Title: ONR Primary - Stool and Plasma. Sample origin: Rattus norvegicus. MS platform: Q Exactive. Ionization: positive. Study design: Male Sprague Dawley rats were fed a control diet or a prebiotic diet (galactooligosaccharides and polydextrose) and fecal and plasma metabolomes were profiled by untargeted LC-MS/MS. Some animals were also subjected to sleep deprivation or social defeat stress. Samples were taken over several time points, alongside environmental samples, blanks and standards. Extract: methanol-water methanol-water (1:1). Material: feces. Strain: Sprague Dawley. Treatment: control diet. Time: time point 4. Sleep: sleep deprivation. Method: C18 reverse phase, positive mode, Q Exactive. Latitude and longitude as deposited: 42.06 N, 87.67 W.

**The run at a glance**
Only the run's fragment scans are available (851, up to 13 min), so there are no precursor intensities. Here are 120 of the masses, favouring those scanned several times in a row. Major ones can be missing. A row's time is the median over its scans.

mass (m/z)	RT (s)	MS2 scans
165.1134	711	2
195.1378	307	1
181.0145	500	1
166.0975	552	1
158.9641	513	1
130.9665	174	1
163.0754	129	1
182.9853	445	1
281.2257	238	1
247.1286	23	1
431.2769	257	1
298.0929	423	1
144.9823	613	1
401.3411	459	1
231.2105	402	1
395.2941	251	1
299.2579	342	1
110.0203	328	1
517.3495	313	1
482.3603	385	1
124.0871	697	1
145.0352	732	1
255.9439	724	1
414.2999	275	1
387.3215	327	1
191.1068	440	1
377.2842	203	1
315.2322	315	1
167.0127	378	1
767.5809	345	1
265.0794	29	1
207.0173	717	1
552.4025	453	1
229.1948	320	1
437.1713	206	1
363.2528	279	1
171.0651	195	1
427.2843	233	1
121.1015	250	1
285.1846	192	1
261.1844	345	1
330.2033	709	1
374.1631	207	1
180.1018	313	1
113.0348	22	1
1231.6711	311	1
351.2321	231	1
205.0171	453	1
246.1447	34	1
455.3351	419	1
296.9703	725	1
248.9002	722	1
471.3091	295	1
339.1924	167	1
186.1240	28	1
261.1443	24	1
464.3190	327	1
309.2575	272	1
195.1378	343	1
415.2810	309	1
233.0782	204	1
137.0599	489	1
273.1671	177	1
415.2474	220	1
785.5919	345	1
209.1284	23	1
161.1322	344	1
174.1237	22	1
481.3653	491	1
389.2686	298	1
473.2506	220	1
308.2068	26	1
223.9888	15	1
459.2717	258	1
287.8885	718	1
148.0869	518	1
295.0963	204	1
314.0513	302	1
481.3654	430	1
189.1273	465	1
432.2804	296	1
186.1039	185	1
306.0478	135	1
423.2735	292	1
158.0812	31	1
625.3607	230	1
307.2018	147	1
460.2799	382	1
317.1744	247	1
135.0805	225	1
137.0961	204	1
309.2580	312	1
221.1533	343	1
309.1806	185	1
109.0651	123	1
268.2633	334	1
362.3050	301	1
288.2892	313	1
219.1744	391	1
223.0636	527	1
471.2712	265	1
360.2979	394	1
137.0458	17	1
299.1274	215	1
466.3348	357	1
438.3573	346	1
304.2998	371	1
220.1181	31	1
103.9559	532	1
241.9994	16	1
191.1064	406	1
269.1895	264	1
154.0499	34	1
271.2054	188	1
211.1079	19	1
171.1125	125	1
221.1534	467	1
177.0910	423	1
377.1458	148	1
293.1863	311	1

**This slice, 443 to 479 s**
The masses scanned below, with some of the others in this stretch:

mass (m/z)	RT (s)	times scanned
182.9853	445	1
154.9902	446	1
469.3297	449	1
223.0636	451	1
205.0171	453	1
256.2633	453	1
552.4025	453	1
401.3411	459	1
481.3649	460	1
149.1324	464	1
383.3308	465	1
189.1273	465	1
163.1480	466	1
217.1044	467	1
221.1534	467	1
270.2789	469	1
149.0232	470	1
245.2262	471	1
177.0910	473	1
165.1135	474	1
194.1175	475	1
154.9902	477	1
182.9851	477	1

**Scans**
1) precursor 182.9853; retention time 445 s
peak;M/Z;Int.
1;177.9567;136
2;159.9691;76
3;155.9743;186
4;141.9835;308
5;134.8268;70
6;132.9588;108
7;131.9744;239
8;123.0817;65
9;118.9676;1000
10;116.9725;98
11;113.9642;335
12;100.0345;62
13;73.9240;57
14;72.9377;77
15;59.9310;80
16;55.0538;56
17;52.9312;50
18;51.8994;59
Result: Likely inorganic or metal-containing ion. (p = 0.80)

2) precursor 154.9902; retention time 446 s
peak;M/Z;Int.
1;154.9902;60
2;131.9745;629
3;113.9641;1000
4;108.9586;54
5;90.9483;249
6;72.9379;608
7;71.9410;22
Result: Likely inorganic or metal-containing ion. (p = 0.80)

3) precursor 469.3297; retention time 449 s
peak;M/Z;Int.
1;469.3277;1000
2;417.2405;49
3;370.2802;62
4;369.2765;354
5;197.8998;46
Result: Ion formula probably C28H46NaO4+. A better scan would help confirm this. (p = 0.77).
Fragment ions: 469.3277 C28H46NaO4+ precursor; 369.2765 C23H38NaO2+

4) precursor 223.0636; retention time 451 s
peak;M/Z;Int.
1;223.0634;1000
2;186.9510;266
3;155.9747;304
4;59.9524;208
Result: Likely inorganic or metal-containing ion. A better scan would help confirm this. (p = 0.78)

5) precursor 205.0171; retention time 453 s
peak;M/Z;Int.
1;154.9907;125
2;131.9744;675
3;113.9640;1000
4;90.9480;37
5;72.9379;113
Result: Likely inorganic or metal-containing ion. (p = 0.80)

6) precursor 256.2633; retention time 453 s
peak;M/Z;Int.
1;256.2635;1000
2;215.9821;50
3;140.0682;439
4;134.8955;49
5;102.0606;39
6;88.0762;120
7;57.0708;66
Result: Ion formula C16H34NO+; adduct and structure open. A better scan would help confirm this.

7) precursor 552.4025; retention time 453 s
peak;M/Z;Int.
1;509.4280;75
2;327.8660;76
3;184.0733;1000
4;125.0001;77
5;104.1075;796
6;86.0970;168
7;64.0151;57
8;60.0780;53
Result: Fragments are those of a lysophosphatidylcholine. Mass fits LPC 20:0, C28H58NO7P, as [M+H]+. The spectrum gives chain length, not branching or attachment site.
Fragment ions: 184.0733 C5H15NO4P+; 125.0001 C2H6O4P+; 104.1075 C5H14NO+; 86.0970 C5H12N+

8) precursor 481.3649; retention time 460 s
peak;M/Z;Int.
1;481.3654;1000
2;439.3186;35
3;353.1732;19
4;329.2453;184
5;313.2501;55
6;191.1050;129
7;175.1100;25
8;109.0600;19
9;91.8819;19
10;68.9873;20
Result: Ion formula probably C30H50NaO3+. (p = 0.71).
Fragment ions: 481.3654 C30H50NaO3+ precursor; 439.3186 C27H44NaO3+; 329.2453 C20H34NaO2+; 313.2501 C20H34NaO+; 191.1050 C10H16NaO2+; 175.1100 C10H16NaO+

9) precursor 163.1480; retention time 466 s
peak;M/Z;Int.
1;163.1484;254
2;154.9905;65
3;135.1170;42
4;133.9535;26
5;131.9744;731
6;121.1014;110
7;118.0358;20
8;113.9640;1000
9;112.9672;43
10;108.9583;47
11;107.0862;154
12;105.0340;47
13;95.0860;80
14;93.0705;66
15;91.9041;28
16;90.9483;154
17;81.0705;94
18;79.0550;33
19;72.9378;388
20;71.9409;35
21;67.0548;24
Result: Ion formula C12H19+; adduct and structure open. A better scan would help confirm this. Some main peaks are unassigned, so the spectrum may be mixed.

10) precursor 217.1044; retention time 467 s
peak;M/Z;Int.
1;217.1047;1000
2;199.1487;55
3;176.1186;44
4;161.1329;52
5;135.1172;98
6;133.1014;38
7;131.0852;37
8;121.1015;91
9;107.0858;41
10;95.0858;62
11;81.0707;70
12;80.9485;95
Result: Likely inorganic or metal-containing ion. A better scan would help confirm this. (p = 0.78)

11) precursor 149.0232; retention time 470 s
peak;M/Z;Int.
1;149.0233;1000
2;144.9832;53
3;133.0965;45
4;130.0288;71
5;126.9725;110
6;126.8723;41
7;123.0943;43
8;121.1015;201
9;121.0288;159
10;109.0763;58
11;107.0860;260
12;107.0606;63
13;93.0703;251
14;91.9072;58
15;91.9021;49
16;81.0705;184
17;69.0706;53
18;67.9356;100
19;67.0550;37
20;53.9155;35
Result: Ion formula C8H5O3+; adduct and structure open. A better scan would help confirm this.

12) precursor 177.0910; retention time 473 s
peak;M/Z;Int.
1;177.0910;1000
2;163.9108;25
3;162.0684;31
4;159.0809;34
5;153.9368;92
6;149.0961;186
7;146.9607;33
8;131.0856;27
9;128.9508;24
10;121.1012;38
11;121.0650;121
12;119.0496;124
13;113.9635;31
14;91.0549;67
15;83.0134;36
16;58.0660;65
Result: Ion C11H13O2+, likely [M+H]+ of C11H12O2; structure open. (p = 0.70).
Fragment ions: 177.0910 C11H13O2+ precursor; 162.0684 C10H10O2+•; 159.0809 C11H11O+; 149.0961 C10H13O+; 131.0856 C10H11+; 121.1012 C9H13+; 121.0650 C8H9O+; 119.0496 C8H7O+; 91.0549 C7H7+; 83.0134 C4H3O2+

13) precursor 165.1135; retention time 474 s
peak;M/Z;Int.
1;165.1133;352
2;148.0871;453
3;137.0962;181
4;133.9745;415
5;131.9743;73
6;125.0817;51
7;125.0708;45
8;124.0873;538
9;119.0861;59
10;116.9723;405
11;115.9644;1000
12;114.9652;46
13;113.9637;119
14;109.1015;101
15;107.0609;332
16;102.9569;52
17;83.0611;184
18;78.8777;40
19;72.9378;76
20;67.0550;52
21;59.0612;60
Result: Ion formula probably C8H13N4+.

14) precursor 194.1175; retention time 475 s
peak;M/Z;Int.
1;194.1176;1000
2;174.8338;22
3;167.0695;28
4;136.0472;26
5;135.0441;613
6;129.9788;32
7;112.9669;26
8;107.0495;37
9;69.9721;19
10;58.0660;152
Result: [M]+ of C11H16NO2; best candidate, uncertain: (4-carboxyphenyl)methyl-trimethylazanium, C[N+](C)(C)Cc1ccc(C(=O)O)cc1. (p = 0.57).
Chance of each structure for C11H16NO2 [M]+: (4-carboxyphenyl)methyl-trimethylazanium, C[N+](C)(C)Cc1ccc(C(=O)O)cc1, p=57%; (3-carboxyphenyl)methyl-trimethylazanium, C[N+](C)(C)Cc1cccc(C(=O)O)c1, p=6%; none of these, p=37%
Fragment ions: 194.1176 C11H16NO2+ precursor; 135.0441 C8H7O2+; 107.0495 C7H7O+; 58.0660 C3H8N+

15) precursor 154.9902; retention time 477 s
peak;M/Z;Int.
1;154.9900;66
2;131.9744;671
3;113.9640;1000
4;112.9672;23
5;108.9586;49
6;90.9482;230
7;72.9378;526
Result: Likely inorganic or metal-containing ion. (p = 0.80)

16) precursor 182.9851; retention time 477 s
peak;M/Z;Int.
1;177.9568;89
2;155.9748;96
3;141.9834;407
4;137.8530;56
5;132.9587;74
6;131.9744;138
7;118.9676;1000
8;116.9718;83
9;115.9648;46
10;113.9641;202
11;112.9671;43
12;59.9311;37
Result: Likely inorganic or metal-containing ion. (p = 0.80)

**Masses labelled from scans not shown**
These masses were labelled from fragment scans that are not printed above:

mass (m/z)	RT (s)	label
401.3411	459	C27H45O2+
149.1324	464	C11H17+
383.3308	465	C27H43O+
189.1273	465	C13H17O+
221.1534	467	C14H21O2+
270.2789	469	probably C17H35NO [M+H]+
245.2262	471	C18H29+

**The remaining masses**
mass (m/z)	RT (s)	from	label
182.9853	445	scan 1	probably an inorganic or metal-containing ion
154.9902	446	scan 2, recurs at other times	probably an inorganic or metal-containing ion (perhaps background, or a peak's tail)
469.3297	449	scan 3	tentatively C28H46NaO4+
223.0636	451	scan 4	probably an inorganic or metal-containing ion
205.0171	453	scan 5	probably an inorganic or metal-containing ion
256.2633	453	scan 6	probably C16H34NO+
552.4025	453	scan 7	LPC 20:0, C28H58NO7P [M+H]+
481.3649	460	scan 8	tentatively C30H50NaO3+
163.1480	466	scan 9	probably C12H19+ (the spectrum may be mixed)
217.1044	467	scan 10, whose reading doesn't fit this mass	unknown
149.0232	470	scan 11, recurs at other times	probably C8H5O3+ (perhaps background, or a peak's tail)
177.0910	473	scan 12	probably C11H12O2 [M+H]+
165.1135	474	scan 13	tentatively C8H13N4+
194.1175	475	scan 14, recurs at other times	tentatively (4-carboxyphenyl)methyl-trimethylazanium, C11H16NO2 [M]+, usually a lab contaminant (perhaps background, or a peak's tail)
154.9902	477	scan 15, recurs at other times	probably an inorganic or metal-containing ion (perhaps background, or a peak's tail)
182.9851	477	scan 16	probably an inorganic or metal-containing ion